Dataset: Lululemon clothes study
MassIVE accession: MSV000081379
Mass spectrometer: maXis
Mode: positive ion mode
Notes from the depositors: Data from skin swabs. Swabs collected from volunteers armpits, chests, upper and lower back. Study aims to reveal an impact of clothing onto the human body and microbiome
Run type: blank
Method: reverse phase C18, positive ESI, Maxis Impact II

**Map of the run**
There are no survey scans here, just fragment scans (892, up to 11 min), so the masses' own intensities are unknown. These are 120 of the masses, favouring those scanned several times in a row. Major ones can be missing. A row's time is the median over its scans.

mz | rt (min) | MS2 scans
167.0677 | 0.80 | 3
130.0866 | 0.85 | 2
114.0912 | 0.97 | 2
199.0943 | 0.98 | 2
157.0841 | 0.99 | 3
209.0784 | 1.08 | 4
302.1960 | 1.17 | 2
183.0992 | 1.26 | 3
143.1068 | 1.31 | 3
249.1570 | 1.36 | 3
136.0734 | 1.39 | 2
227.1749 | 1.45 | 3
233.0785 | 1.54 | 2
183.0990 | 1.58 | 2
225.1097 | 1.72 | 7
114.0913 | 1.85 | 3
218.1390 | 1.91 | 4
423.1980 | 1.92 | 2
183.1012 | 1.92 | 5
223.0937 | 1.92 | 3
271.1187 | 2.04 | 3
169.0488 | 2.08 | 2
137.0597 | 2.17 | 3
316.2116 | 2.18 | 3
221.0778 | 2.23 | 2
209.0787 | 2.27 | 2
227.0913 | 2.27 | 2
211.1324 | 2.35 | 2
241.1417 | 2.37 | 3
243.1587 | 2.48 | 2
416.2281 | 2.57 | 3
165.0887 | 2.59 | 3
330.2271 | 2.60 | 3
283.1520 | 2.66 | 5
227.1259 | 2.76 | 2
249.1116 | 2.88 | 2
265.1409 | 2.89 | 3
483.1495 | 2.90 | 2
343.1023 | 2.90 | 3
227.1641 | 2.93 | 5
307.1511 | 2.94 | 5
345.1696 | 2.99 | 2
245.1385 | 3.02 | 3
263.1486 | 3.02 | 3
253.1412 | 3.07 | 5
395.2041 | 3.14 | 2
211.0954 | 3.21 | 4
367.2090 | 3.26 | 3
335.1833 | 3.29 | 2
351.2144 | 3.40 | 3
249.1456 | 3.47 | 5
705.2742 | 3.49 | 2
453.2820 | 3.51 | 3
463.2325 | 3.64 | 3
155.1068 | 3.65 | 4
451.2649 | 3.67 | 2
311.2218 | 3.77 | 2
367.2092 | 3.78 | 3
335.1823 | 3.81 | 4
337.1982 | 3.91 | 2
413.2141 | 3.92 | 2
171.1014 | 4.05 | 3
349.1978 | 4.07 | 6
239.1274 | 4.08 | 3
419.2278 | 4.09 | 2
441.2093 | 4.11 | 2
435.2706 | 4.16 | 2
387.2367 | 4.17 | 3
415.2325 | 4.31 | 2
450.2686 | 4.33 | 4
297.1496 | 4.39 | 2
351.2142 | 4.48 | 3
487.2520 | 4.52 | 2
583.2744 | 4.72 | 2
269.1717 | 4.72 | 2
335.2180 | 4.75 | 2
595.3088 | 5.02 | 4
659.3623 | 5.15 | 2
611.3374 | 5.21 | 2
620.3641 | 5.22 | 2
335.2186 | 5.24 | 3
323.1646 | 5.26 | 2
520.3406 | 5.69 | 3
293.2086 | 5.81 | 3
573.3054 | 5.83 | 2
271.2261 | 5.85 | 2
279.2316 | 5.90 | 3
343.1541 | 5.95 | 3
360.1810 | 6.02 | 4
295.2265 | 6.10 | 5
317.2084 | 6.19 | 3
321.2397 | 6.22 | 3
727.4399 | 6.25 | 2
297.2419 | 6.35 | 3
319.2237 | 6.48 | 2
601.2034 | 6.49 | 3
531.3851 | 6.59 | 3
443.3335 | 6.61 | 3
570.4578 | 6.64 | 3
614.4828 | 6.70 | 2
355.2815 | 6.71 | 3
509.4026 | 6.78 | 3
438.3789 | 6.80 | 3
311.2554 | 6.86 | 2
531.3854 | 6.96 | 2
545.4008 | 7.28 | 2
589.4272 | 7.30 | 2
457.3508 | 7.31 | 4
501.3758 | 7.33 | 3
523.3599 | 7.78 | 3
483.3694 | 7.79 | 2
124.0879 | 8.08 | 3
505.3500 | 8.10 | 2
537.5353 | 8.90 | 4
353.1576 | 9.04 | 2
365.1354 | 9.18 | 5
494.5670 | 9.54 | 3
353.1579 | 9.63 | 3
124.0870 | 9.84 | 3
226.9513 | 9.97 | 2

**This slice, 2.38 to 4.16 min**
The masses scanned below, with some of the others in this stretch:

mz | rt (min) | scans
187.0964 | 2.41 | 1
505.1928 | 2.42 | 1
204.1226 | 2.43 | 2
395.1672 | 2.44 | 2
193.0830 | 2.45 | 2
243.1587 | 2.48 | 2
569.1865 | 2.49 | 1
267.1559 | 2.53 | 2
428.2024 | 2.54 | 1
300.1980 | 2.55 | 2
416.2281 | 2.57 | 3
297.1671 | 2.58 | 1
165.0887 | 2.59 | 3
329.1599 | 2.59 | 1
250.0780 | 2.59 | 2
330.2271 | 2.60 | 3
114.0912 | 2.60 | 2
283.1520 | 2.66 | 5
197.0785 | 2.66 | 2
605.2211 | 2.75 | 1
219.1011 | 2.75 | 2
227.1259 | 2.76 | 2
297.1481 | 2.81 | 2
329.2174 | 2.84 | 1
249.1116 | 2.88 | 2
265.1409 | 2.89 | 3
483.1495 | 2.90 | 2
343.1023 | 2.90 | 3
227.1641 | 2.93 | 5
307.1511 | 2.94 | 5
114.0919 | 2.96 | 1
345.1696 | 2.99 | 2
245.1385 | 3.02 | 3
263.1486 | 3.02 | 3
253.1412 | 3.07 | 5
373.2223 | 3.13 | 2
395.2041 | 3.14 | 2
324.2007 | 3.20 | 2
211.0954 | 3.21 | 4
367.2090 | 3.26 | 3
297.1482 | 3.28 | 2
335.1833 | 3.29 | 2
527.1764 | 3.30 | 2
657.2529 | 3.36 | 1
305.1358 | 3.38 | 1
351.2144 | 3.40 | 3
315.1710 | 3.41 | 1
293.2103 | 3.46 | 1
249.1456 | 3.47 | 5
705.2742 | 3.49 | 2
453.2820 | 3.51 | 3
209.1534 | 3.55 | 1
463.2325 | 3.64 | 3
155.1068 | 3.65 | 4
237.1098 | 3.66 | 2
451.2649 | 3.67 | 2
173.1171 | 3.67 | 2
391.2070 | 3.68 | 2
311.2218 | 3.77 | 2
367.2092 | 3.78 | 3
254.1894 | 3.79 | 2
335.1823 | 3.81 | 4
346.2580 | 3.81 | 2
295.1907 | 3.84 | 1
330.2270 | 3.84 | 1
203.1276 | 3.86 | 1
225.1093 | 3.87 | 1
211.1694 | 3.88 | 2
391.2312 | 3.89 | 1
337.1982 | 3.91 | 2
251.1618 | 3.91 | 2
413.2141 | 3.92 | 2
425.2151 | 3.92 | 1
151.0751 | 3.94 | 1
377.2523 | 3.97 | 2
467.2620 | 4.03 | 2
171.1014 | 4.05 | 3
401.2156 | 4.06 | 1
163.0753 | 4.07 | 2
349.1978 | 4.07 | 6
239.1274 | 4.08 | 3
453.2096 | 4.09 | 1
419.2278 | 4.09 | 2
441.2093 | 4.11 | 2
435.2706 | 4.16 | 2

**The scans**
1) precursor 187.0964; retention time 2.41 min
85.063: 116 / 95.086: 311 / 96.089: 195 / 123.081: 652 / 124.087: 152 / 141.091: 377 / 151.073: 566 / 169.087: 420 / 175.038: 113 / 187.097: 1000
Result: C9H15O4+; most likely C9H14O4 as [M+H]+. No structure assigned.

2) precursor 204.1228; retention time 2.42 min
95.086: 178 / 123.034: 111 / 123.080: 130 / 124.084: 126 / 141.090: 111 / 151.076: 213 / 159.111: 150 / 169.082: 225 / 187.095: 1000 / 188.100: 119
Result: Elutes with scan 1, and the two masses fit one molecule, C9H14O4, as [M+H]+ there and [M+NH4]+ here. The ion is then C9H18NO4+.
Peak assignments: 187.095 C9H15O4+ (loss of NH3) | 151.076 C9H11O2+ (loss of 2 H2O + NH3) | 141.090 C8H13O2+ (loss of CH5NO2) | 123.080 C8H11O+ | 95.086 C7H11+

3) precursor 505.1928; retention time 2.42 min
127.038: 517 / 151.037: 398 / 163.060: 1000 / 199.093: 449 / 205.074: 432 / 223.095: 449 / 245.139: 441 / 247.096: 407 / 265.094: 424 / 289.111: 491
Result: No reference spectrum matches. No formula scored well.

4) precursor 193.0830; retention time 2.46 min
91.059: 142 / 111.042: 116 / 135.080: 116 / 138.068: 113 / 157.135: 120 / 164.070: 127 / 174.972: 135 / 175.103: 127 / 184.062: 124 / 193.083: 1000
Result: Best ion formula, uncertain: C9H14NaO3+. A better scan would help confirm this.

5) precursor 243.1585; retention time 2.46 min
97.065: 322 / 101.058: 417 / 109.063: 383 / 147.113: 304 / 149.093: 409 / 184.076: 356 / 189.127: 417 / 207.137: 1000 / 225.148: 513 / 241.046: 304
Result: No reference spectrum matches. Tentative formulas, best first: C13H23O4+, score 0.83. If right, neutral C13H22O4, [M+H]+. Assuming C13H23O4+: peaks explained: 225.148 C13H21O3+, 207.137 C13H19O2+, 189.127 C13H17O+, 109.063 C7H9O+, 101.058 C5H9O2+, 97.065 C6H9O+. Losses from the precursor: H2O to 225.148, 2 H2O to 207.137, 3 H2O to 189.127.

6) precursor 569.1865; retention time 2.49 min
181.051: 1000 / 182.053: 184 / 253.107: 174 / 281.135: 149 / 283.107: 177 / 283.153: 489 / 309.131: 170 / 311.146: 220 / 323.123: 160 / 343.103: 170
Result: Best ion formula, uncertain: C26H33O14+.
Peak assignments: 343.103 C15H19O9+ | 283.153 C15H23O5+ | 281.135 C22H17+ | 253.107 C13H17O5+ | 181.051 C9H9O4+

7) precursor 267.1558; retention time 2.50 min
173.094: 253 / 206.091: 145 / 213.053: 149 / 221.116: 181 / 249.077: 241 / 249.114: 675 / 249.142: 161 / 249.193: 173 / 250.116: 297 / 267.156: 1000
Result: Best ion formula, uncertain: C15H23O4+. A better scan would help confirm this. Some main peaks are unassigned, so the spectrum may be mixed.

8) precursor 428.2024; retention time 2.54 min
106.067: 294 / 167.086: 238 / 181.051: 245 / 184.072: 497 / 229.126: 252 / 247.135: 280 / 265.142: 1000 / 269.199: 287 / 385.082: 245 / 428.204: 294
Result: A weak lead: LPC 9:1;O2, C17H34NO9P, [M+H]+. A better scan would help confirm this.
Peak assignments: 428.204 precursor | 265.142 C15H21O4+ | 247.135 C15H19O3+ | 184.072 C5H15NO4P+ | 181.051 C9H9O4+ | 167.086 C13H11+ | 106.067 C7H8N+

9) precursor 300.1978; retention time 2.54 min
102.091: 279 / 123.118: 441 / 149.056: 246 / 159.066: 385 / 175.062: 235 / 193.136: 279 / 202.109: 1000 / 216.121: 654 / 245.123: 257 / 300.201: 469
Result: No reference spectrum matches. No formula scored well. Small ions: 123.118 C9H15+.

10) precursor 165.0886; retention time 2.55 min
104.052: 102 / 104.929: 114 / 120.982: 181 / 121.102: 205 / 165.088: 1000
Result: Best ion formula, uncertain: C8H14NaO2+. A better scan would help confirm this.

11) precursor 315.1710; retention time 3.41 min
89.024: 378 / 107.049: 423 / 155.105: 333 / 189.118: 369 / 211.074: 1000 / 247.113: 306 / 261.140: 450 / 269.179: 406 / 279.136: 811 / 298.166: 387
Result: Best ion formula, uncertain: C16H28O4P+. The call may need more than this one scan. Some main peaks are unassigned, so the spectrum may be mixed.

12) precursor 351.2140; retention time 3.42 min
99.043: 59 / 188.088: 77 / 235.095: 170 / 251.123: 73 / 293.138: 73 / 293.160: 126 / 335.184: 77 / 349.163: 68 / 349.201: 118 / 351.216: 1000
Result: Best ion formula, uncertain: C20H31O5+. A better scan would help confirm this.

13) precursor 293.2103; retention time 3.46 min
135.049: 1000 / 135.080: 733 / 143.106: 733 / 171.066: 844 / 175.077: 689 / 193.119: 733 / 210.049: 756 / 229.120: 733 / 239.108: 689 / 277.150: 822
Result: Best ion formula, uncertain: C18H29O3+. A better scan would help confirm this. Some main peaks are unassigned, so the spectrum may be mixed.

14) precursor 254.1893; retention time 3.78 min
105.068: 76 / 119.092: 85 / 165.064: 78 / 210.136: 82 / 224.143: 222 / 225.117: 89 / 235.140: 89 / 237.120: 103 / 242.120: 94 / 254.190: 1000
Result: Best ion formula, uncertain: C18H24N+. A better scan would help confirm this.

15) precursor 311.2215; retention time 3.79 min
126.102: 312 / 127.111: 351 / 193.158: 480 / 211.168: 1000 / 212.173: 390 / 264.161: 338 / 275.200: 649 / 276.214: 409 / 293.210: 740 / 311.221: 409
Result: Best ion formula, uncertain: C18H31O4+.

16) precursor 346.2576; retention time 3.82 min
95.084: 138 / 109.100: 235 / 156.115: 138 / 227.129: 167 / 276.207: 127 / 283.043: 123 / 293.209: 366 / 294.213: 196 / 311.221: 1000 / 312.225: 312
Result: C18H36NO5+; most likely C18H32O5 as [M+NH4]+. No structure assigned. A better scan would help confirm this.
Peak assignments: 311.221 C18H31O4+ (loss of H2O + NH3) | 293.209 C18H29O3+ (loss of 2 H2O + NH3) | 109.100 C8H13+ | 95.084 C7H11+

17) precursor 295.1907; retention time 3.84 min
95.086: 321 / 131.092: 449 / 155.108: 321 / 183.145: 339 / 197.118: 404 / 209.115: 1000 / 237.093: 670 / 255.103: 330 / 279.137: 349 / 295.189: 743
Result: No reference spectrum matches. No formula scored well. Small ions: 95.086 C7H11+.

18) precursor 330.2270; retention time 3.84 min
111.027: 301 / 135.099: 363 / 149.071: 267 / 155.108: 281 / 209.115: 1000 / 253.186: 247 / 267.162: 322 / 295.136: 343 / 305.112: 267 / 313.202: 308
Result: Best ion formula, uncertain: C17H32NO5+. Some main peaks are unassigned, so the spectrum may be mixed.

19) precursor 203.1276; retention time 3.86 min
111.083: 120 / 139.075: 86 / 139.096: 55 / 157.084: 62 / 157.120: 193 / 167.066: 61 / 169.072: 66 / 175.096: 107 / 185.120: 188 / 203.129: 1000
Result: Best ion formula, uncertain: C10H19O4+.

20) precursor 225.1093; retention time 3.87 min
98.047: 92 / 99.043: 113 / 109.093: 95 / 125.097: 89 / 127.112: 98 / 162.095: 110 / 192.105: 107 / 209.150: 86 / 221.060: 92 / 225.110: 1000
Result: Best ion formula, uncertain: C10H18NaO4+. Another ion of the same compound would help confirm this.

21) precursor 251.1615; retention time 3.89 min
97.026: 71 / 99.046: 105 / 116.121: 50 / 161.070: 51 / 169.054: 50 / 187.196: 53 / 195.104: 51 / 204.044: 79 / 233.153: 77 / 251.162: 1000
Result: Composition C15H23O3+; not identified further. A better scan would help confirm this.

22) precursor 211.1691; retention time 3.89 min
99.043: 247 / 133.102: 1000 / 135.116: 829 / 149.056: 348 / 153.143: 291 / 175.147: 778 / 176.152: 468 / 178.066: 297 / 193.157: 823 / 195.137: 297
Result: Composition C13H23O2+; not identified further.

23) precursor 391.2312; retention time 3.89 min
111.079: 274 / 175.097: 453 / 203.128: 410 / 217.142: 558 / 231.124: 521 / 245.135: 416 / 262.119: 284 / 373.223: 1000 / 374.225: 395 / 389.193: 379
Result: Tentatively Lubiprostone, CCCCC(F)(F)C1(O)CCC2C(CC(=O)C2CCCCCCC(=O)O)O1 (C20H32F2O5, [M+H]+). A better scan would help confirm this.
Chance of each structure for C20H32F2O5 [M+H]+: 52% Lubiprostone, CCCCC(F)(F)C1(O)CCC2C(CC(=O)C2CCCCCCC(=O)O)O1 | 48% something else
Peak assignments: 373.223 C20H31F2O4+ (loss of H2O) | 245.135 C13H19F2O2+ | 231.124 C11H19O5+ | 203.128 C10H19O4+ | 175.097 C8H15O4+ | 111.079 C7H11O+

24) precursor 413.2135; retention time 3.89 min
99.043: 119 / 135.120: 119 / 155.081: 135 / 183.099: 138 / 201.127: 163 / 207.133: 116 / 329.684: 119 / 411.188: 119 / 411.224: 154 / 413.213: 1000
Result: Appears at about the same time as scan 23, and the two masses fit one molecule, C20H32F2O5, as [M+H]+ there and [M+Na]+ here. That would make the ion C20H32F2NaO5+.
Peak assignments: 413.213 precursor | 207.133 C11H20NaO2+ | 135.120 C7H16FO+

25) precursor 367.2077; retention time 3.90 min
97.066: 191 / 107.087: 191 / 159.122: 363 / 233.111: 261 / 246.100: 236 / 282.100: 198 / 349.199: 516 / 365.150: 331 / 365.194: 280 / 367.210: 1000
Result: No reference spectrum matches. No formula scored well. Losses from the precursor: H2O to 349.199. Small ions: 107.087 C8H11+.

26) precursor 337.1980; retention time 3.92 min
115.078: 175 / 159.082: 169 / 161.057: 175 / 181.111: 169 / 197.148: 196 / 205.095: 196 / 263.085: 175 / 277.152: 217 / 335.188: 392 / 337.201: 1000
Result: Best ion formula, uncertain: C15H25N6O3+. A better scan would help confirm this.

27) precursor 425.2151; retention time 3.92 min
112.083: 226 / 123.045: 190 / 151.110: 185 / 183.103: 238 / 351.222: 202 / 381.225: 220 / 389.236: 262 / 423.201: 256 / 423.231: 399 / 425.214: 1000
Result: Best ion formula, uncertain: C20H34NaO8+. The call may need more than this one scan.

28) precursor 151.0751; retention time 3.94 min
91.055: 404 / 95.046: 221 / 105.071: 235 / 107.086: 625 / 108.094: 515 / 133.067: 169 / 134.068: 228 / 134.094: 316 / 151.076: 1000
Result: Composition C9H11O2+; not identified further. A better scan would help confirm this.

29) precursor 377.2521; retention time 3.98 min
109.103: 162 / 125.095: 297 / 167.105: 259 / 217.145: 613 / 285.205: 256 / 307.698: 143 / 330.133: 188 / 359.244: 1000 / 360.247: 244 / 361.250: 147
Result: Best ion formula, uncertain: C19H37O7+.
Peak assignments: 359.244 C19H35O6+ (loss of H2O) | 285.205 C16H29O4+ (loss of C3H8O3) | 217.145 C11H21O4+ | 167.105 C10H15O2+ | 125.095 C8H13O+

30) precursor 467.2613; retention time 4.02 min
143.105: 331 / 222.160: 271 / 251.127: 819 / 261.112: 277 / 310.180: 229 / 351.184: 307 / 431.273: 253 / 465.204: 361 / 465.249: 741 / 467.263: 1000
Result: Best ion formula, uncertain: C20H39N2O10+. Another ion of the same compound would help confirm this.
Peak assignments: 467.263 precursor | 351.184 C19H27O6+

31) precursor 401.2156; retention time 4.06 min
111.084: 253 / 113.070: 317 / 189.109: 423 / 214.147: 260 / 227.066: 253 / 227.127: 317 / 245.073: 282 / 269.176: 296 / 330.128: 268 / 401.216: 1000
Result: Best ion formula, uncertain: C20H33O8+. Another ion of the same compound would help confirm this. Some main peaks are unassigned, so the spectrum may be mixed.

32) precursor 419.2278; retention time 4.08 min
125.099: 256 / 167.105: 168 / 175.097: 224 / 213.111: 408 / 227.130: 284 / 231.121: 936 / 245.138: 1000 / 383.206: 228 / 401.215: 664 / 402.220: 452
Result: Best ion formula, uncertain: C20H35O9+.
Peak assignments: 401.215 C20H33O8+ (loss of H2O) | 383.206 C20H31O7+ (loss of 2 H2O) | 245.138 C12H21O5+ | 231.121 C11H19O5+ | 227.130 C12H19O4+ | 213.111 C11H17O4+ | 175.097 C8H15O4+

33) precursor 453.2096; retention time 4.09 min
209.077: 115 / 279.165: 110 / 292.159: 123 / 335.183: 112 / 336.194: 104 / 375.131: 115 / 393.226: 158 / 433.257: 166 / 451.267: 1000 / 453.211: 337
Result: Best ion formula, uncertain: C21H34NaO9+. Another ion of the same compound would help confirm this.

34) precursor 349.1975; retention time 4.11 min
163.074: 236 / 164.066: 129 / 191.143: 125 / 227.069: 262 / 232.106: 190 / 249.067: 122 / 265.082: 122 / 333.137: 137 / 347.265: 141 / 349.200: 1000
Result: Best ion formula, uncertain: C20H29O5+. A better scan would help confirm this. Some main peaks are unassigned, so the spectrum may be mixed.

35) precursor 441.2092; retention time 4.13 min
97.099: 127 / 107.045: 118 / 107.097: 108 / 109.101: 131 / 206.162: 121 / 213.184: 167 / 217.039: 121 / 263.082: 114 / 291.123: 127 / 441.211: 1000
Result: Best ion formula, uncertain: C20H34NaO9+. Another ion of the same compound would help confirm this.

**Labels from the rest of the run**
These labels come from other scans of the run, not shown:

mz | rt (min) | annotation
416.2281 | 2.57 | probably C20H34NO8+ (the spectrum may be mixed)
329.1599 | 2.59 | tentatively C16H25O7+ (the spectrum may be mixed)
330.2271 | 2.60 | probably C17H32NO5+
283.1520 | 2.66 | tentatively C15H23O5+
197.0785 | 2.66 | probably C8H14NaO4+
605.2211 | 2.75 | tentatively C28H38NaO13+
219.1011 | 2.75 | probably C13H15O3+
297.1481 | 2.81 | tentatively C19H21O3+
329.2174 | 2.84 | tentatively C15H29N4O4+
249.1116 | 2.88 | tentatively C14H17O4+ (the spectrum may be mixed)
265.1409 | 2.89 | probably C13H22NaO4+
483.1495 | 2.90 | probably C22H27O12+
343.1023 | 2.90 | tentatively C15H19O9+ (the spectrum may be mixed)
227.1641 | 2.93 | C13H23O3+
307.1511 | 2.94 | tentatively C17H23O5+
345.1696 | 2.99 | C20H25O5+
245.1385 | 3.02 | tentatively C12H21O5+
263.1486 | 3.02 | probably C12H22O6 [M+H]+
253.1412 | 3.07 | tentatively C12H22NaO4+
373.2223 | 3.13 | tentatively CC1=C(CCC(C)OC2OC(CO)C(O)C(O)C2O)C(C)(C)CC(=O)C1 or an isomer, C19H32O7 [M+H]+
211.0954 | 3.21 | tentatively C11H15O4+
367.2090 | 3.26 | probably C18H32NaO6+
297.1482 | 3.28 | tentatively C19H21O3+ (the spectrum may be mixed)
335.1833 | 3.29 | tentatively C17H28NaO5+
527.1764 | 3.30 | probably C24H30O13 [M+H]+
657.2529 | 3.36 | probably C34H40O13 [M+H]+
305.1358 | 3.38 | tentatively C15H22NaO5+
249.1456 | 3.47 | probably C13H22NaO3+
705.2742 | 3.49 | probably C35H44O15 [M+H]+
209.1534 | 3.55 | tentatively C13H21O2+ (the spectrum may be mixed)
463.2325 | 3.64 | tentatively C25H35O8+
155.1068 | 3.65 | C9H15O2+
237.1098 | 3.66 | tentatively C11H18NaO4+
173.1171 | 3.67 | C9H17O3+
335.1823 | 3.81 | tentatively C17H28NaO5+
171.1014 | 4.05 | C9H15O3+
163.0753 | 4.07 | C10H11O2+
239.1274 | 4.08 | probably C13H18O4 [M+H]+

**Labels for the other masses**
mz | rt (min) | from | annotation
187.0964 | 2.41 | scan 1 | probably C9H14O4 [M+H]+
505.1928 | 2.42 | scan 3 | unknown
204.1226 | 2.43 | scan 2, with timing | probably [M+NH4]+ of the molecule that gives 187.0964 (C9H14O4)
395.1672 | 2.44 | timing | probably [2M+Na]+ of the molecule that gives 187.0964 (C9H14O4)
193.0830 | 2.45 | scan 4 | tentatively C9H14NaO3+
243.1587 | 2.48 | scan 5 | unknown
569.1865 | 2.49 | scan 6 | tentatively C26H33O14+
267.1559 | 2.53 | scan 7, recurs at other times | tentatively C15H23O4+ (the spectrum may be mixed) (perhaps background, or a peak's tail)
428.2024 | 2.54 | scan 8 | tentatively LPC 9:1;O2, C17H34NO9P [M+H]+
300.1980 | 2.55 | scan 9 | unknown
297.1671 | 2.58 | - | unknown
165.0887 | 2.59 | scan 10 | tentatively C8H14NaO2+
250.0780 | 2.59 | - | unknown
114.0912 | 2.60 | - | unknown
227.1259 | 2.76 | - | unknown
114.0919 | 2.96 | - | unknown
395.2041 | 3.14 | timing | probably [M+Na]+ of the molecule that gives 373.2223 (C19H32O7)
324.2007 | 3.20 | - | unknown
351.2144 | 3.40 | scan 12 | tentatively C20H31O5+
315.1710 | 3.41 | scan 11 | tentatively C16H28O4P+ (the spectrum may be mixed)
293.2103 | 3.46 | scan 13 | tentatively C18H29O3+ (the spectrum may be mixed)
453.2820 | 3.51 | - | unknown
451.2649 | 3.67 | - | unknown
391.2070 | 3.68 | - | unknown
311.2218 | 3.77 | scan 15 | tentatively C18H31O4+
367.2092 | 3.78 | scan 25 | unknown
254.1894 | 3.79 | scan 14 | tentatively C18H24N+
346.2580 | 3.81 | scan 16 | probably C18H32O5 [M+NH4]+
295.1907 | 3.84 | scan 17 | unknown
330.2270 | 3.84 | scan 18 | tentatively C17H32NO5+ (the spectrum may be mixed)
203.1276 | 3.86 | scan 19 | tentatively C10H19O4+
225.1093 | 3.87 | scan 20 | tentatively C10H18NaO4+
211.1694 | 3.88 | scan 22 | probably C13H23O2+
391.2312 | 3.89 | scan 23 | tentatively Lubiprostone, C20H32F2O5 [M+H]+
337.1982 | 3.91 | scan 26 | tentatively C15H25N6O3+
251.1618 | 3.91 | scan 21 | probably C15H23O3+
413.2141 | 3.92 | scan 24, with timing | probably [M+Na]+ of the molecule that gives 391.2312 (tentatively Lubiprostone)
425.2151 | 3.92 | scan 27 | tentatively C20H34NaO8+
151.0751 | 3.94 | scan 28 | probably C9H11O2+
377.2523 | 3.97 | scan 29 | tentatively C19H37O7+
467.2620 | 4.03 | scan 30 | tentatively C20H39N2O10+
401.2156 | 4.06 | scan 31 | tentatively C20H33O8+ (the spectrum may be mixed)
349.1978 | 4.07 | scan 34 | tentatively C20H29O5+ (the spectrum may be mixed)
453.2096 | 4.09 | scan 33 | tentatively C21H34NaO9+
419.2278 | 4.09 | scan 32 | tentatively C20H35O9+
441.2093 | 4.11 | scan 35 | tentatively C20H34NaO9+
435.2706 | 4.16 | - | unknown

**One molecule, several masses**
- At 2.41 min, 3 masses probably come from one molecule, C9H14O4: 187.0964 [M+H]+, 204.1226 [M+NH4]+ and 395.1672 [2M+Na]+.
- At 3.13 min, 2 masses probably come from one molecule, tentatively CC1=C(CCC(C)OC2OC(CO)C(O)C(O)C2O)C(C)(C)CC(=O)C1 or an isomer (C19H32O7): 373.2223 [M+H]+ and 395.2041 [M+Na]+.
- At 3.89 min, 2 masses probably come from one molecule, tentatively Lubiprostone (C20H32F2O5): 391.2312 [M+H]+ and 413.2141 [M+Na]+.